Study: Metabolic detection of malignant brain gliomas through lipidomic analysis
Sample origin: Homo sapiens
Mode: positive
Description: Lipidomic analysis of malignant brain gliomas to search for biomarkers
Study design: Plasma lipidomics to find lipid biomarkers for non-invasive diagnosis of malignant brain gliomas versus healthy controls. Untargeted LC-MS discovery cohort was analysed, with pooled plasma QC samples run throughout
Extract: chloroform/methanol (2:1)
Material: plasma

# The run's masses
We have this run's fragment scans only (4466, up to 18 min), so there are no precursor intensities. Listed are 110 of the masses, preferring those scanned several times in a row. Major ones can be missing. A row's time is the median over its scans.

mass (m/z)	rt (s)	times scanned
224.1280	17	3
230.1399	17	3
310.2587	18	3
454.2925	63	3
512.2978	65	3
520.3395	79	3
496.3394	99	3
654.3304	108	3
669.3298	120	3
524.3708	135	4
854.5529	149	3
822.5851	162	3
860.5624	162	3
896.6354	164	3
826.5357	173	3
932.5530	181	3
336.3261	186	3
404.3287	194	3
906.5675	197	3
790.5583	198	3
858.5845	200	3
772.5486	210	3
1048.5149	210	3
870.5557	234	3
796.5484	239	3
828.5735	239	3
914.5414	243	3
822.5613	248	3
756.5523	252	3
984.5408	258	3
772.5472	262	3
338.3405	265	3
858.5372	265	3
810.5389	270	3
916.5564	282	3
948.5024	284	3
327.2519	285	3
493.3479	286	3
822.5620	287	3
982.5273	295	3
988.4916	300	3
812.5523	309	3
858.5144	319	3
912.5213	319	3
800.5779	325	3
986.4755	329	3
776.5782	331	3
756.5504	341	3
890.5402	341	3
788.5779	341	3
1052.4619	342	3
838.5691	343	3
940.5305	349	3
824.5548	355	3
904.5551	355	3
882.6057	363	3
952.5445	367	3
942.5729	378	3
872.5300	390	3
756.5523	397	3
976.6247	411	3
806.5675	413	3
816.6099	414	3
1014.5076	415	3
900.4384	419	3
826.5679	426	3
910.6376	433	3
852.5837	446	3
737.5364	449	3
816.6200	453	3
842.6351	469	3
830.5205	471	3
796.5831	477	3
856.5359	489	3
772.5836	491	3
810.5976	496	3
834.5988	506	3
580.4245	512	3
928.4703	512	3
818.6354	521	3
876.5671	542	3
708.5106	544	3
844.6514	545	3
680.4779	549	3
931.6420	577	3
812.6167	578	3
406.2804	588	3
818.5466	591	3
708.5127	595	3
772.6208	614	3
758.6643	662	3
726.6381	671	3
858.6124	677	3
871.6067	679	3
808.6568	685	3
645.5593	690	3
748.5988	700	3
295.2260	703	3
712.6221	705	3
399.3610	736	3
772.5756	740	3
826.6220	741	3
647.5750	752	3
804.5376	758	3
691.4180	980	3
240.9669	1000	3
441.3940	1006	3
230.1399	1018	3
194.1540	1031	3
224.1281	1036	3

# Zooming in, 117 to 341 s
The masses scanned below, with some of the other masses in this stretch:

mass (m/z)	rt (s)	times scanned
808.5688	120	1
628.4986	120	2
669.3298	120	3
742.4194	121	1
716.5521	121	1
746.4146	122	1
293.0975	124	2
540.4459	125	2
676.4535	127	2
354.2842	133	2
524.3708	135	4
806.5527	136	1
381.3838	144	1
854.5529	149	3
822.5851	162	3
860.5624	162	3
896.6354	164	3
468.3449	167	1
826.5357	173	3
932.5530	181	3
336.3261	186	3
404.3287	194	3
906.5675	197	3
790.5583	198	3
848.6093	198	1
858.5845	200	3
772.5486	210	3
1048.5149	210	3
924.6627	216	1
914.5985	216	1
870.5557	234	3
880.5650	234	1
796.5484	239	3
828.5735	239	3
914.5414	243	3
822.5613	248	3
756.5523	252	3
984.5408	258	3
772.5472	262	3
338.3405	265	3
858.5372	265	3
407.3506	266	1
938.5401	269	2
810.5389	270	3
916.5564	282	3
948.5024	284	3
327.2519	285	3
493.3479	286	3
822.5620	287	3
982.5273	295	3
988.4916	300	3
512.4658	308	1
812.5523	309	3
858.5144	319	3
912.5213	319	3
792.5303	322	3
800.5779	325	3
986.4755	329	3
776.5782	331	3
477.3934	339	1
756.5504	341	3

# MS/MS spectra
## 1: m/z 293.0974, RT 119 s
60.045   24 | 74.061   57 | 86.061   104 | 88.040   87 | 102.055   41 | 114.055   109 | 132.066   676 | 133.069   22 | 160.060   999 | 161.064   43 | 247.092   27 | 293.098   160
EDTA, C10H16N2O8, [M+H]+, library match (level 2). SMILES O=C(O)CN(CCN(CC(=O)O)CC(=O)O)CC(=O)O Stereochemistry is not determined.
Peak formulas, by exact mass: 60.045 C2H6NO+; 74.061 C3H8NO+; 86.061 C4H8NO+; 88.040 C3H6NO2+; 102.055 C4H8NO2+; 114.055 C5H8NO2+; 132.066 C5H10NO3+; 160.060 C6H10NO4+ (piece *CCN(CC(=O)O)CC(=O)O); 247.092 C9H15N2O6+; 293.098 C10H17N2O8+ (precursor)

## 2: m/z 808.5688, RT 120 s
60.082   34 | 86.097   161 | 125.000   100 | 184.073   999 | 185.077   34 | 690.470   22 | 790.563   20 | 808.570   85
Likely formula C42H82NO11P ([M+H]+, ion C42H83NO11P+). Estimated probability 0.88. Class: Glycerophospholipids.
Peak formulas, by exact mass: 86.097 C5H12N+; 125.000 C2H6O4P+; 808.570 C42H83NO11P+ (precursor)

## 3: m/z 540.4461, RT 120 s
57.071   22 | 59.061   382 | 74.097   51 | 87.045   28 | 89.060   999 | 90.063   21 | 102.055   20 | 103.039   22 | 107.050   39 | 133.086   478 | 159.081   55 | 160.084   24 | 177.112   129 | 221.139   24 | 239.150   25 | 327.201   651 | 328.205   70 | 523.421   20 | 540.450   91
Tentatively CCCCCCCCCCCCCCOCCOCCOCCOCCOCCOCCOCCO or a related isomer (C28H58O8, [M+NH4]+). Estimated probability 0.59.
Peak formulas, by exact mass: 159.081 C11H11O+; 327.201 C14H31O8+; 540.450 C28H62NO8+ (precursor)

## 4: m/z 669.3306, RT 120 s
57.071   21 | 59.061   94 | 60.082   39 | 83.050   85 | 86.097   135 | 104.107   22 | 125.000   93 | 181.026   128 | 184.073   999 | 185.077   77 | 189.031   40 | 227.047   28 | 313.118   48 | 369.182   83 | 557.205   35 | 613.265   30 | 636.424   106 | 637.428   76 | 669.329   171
Precursor ion composition C36H42FN8O4+; no structure assigned.
Peak formulas, by exact mass: 59.061 C2H7N2+; 83.050 C5H7O+; 86.097 C5H12N+; 669.329 C36H42FN8O4+ (precursor)

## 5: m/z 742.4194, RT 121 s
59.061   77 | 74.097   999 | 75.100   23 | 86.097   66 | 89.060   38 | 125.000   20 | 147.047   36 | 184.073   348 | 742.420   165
Low-mass fragments fit 86.097 C5H12N+, 74.097 C4H12N+, 59.061 C2H7N2+.

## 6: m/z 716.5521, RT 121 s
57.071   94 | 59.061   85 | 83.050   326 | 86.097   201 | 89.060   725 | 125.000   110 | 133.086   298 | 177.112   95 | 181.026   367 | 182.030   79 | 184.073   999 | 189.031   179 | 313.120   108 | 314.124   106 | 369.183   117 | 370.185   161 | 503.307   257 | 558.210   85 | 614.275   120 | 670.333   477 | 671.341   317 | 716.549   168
Low-mass fragments fit 89.060 C4H9O2+, 86.097 C5H12N+, 59.061 C2H7N2+, 57.071 C4H9+.

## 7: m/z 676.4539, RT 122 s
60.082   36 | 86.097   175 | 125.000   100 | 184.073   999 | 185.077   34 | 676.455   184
Tentative composition C35H67NO9P+.
Peak formulas, by exact mass: 86.097 C5H12N+; 125.000 C2H6O4P+; 676.455 C35H67NO9P+ (precursor)

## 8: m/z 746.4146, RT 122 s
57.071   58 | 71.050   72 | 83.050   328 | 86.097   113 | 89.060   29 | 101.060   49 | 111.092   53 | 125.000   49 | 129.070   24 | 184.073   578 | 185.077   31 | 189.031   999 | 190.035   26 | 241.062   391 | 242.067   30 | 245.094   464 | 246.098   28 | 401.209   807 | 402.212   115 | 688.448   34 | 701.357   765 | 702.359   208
Precursor loses C2H7N to 701.357. Low-mass fragments fit 111.092 C6H11N2+, 86.097 C5H12N+, 57.071 C4H9+.

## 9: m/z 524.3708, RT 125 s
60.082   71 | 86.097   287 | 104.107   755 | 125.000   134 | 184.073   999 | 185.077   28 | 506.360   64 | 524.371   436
[M+H]+ of LPC 18:0, C26H54NO7P (rule-based lipid annotation). Branching and the place of the chain on the backbone are not determined.
Peak formulas, by exact mass: 60.082 C3H10N+; 86.097 C5H12N+; 104.107 C5H14NO+; 125.000 C2H6O4P+; 506.360 C26H53NO6P+; 524.371 C26H55NO7P+ (precursor)

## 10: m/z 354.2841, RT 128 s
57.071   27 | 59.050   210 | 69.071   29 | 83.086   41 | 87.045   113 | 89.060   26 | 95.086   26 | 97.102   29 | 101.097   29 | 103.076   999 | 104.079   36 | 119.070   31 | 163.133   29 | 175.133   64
Likely formula C17H36O6 ([M+NH4]+, ion C17H40NO6+). Estimated probability 0.94. Class: Organooxygen compounds.
Peak formulas, by exact mass: 59.050 C3H7O+; 83.086 C6H11+; 87.045 C4H7O2+; 103.076 C5H11O2+; 175.133 C9H19O3+
Possible structures for C17H36O6 [M+NH4]+ (probability): 42% CCCCOCCOCCOCOCCOCCOCCCC; 58% other

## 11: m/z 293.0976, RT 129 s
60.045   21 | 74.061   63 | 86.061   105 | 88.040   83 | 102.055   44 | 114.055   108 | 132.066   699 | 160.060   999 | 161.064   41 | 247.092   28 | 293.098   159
Putatively EDTA (C10H16N2O8, [M+H]+): O=C(O)CN(CCN(CC(=O)O)CC(=O)O)CC(=O)O. Class: Organic acids and derivatives / Carboxylic acids and derivatives.
Peak formulas, by exact mass: 60.045 C2H6NO+; 74.061 C3H8NO+; 86.061 C4H8NO+; 88.040 C3H6NO2+; 102.055 C4H8NO2+; 114.055 C5H8NO2+; 132.066 C5H10NO3+; 160.060 C6H10NO4+ (piece *CCN(CC(=O)O)CC(=O)O); 247.092 C9H15N2O6+; 293.098 C10H17N2O8+ (precursor)

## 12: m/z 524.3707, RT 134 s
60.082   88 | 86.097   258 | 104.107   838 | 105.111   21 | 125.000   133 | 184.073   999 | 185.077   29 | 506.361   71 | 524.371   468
LPC 18:0, C26H54NO7P, [M+H]+; lysophosphatidylcholine by its class-specific fragments.
Peak formulas, by exact mass: 60.082 C3H10N+; 86.097 C5H12N+; 104.107 C5H14NO+; 125.000 C2H6O4P+; 506.361 C26H53NO6P+; 524.371 C26H55NO7P+ (precursor)

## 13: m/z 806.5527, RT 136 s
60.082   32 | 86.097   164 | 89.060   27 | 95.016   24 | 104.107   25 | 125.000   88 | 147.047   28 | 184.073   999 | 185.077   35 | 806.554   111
Ion formula C42H81NO11P+; adduct and structure open. Estimated probability 0.96. Class: Glycerophospholipids.
Peak formulas, by exact mass: 86.097 C5H12N+; 125.000 C2H6O4P+; 806.554 C42H81NO11P+ (precursor)

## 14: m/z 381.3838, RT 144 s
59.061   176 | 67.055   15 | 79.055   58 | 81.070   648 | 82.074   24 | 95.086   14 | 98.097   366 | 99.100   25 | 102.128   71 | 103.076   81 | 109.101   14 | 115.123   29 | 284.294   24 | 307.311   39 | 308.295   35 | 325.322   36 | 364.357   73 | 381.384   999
Likely formula C24H48N2O ([M+H]+, ion C24H49N2O+). Estimated probability 0.85.
Peak formulas, by exact mass: 59.061 C2H7N2+; 79.055 C6H7+; 81.070 C6H9+; 98.097 C6H12N+; 102.128 C6H16N+; 115.123 C6H15N2+; 307.311 C20H39N2+; 308.295 C20H38NO+; 325.322 C20H41N2O+; 364.357 C24H46NO+; 381.384 C24H49N2O+ (precursor)

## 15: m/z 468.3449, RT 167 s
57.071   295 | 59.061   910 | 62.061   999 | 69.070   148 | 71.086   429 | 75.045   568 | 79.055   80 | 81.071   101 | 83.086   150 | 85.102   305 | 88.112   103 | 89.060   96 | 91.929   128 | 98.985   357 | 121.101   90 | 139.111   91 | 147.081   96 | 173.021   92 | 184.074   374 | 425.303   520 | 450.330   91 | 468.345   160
A weak lead: LPE O-18:0, C23H50NO6P, [M+H]+. A better scan would help confirm this. Estimated probability 0.63.
Peak formulas, by exact mass: 57.071 C4H9+; 62.061 C2H8NO+; 69.070 C5H9+; 71.086 C5H11+; 75.045 C3H7O2+; 79.055 C6H7+; 81.071 C6H9+; 83.086 C6H11+; 85.102 C6H13+; 88.112 C5H14N+; 98.985 H4O4P+; 121.101 C9H13+; 139.111 C9H15O+; 147.081 C10H11O+; 173.021 C3H10O6P+; 425.303 C21H46O6P+; 468.345 C23H51NO6P+ (precursor)

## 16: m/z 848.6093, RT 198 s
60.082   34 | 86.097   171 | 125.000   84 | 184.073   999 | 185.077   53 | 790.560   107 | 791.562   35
Likely formula C49H86NO8P ([M+H]+, ion C49H87NO8P+). Estimated probability 0.98. Class: Glycerophospholipids.
Peak formulas, by exact mass: 86.097 C5H12N+; 125.000 C2H6O4P+

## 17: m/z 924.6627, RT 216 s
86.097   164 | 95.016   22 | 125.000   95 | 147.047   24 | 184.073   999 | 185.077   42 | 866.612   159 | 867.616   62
Probably PC 44:5;O2, C52H94NO10P, as [M+H]+. Estimated probability 0.76.
Peak formulas, by exact mass: 86.097 C5H12N+; 125.000 C2H6O4P+; 866.612 C49H87O10P+•

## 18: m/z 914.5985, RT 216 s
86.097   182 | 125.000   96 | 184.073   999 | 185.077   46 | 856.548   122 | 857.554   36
A weak lead: PC 44:10;O2, C52H84NO10P, [M+H]+. Estimated probability 0.65.
Peak formulas, by exact mass: 86.097 C5H12N+; 125.000 C2H6O4P+; 856.548 C49H79NO9P+

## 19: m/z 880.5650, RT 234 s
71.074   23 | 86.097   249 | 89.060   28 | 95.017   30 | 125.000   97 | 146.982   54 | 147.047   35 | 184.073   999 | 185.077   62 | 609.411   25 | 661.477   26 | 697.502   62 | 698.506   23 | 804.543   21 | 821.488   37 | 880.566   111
Tentative composition C46H84NNaO11P+. Estimated probability 0.78. Class: Glycerophospholipids. Another ion of the same compound would help confirm this.
Peak formulas, by exact mass: 86.097 C5H12N+; 146.982 C2H5NaO4P+; 880.566 C46H84NNaO11P+ (precursor)

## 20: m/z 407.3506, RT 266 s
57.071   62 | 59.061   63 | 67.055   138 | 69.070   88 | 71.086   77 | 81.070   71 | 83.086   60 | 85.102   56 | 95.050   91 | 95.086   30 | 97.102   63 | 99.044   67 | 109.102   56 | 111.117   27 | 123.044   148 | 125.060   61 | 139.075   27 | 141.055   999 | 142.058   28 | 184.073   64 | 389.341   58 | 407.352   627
Likely formula C26H46O3 ([M+H]+, ion C26H47O3+). Estimated probability 0.82.
Peak formulas, by exact mass: 57.071 C4H9+; 67.055 C5H7+; 69.070 C5H9+; 71.086 C5H11+; 81.070 C6H9+; 83.086 C6H11+; 85.102 C6H13+; 95.050 C6H7O+; 97.102 C7H13+; 99.044 C5H7O2+; 109.102 C8H13+; 123.044 C7H7O2+; 125.060 C7H9O2+; 141.055 C7H9O3+; 389.341 C26H45O2+; 407.352 C26H47O3+ (precursor)
Possible structures for C26H46O3 [M+H]+ (probability): 11% 2-heptadecyl-4-hydroxy-2,3,4,6,7,8-hexahydrochromen-5-one, CCCCCCCCCCCCCCCCCC1CC(O)C2=C(CCCC2=O)O1; 7% CC(C)CCCC(C)CCCC(C)CCCC1(C)CCC2=C(CCC(O)C2=O)O1 (in silico); 3% 3-henicos-1-enyloxane-2,6-dione, CCCCCCCCCCCCCCCCCCCC=CC1CCC(=O)OC1=O; 79% other

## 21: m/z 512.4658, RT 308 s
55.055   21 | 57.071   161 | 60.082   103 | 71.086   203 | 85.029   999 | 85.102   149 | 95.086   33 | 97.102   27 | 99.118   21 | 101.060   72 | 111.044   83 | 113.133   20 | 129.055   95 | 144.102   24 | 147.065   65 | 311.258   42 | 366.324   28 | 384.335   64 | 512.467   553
CAR 24:0, C31H61NO4, [M+H]+; acylcarnitine by its class-specific fragments. Branching and the place of the chain on the backbone are not determined.
Peak formulas, by exact mass: 57.071 C4H9+; 60.082 C3H10N+; 71.086 C5H11+; 85.029 C4H5O2+; 85.102 C6H13+; 101.060 C5H9O2+; 111.044 C6H7O2+; 129.055 C6H9O3+; 147.065 C6H11O4+; 311.258 C19H35O3+; 512.467 C31H62NO4+ (precursor)

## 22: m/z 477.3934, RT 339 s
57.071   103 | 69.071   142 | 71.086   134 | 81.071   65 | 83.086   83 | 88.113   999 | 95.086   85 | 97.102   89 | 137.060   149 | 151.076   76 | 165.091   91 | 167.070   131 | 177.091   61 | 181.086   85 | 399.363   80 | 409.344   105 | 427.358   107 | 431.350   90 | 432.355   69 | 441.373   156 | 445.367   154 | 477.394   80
Tentative composition C30H53O4+.

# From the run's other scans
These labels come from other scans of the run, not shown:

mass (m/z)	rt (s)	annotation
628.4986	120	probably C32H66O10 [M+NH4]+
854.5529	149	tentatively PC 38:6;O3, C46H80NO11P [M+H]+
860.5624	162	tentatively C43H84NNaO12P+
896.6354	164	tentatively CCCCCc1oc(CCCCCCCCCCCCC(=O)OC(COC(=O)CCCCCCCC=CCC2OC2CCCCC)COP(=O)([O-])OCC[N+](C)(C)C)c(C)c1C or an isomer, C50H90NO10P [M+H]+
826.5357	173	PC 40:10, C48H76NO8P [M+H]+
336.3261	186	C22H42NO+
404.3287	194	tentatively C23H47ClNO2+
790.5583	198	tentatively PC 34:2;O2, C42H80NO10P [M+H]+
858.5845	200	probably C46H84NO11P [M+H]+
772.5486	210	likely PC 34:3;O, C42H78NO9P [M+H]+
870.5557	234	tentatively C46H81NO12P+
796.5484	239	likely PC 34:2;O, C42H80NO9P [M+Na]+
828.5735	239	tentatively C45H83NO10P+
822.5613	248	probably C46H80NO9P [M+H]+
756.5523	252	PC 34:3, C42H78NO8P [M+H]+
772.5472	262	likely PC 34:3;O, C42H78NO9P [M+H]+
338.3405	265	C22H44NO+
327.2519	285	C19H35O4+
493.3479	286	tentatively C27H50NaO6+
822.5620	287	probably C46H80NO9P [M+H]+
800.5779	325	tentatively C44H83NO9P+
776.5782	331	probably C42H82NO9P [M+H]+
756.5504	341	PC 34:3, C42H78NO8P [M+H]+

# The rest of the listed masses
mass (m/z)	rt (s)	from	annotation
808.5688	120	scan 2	probably C42H82NO11P [M+H]+
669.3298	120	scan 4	C36H42FN8O4+
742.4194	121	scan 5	unknown
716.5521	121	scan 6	unknown
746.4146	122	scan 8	unknown
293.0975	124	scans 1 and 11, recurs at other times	putatively EDTA, C10H16N2O8 [M+H]+, usually a lab contaminant (perhaps background, or a peak's tail)
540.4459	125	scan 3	tentatively CCCCCCCCCCCCCCOCCOCCOCCOCCOCCOCCOCCO or an isomer, C28H58O8 [M+NH4]+, usually a lab contaminant
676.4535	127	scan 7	tentatively C35H67NO9P+
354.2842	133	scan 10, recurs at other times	probably C17H36O6 [M+NH4]+ (perhaps background, or a peak's tail)
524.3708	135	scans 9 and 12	LPC 18:0, C26H54NO7P [M+H]+
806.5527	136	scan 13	C42H81NO11P+
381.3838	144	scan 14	probably C24H48N2O [M+H]+
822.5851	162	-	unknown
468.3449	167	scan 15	tentatively LPE O-18:0, C23H50NO6P [M+H]+
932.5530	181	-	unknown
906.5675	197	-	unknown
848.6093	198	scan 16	probably C49H86NO8P [M+H]+
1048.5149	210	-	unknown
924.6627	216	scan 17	likely PC 44:5;O2, C52H94NO10P [M+H]+
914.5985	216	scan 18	tentatively PC 44:10;O2, C52H84NO10P [M+H]+
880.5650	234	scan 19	tentatively C46H84NNaO11P+
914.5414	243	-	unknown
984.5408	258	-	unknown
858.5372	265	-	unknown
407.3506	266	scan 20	probably C26H46O3 [M+H]+
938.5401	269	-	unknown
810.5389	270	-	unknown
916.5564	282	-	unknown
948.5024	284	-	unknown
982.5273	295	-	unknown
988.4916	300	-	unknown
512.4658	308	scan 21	CAR 24:0, C31H61NO4 [M+H]+
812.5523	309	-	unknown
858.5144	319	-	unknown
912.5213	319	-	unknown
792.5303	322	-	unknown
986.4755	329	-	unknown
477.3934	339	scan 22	tentatively C30H53O4+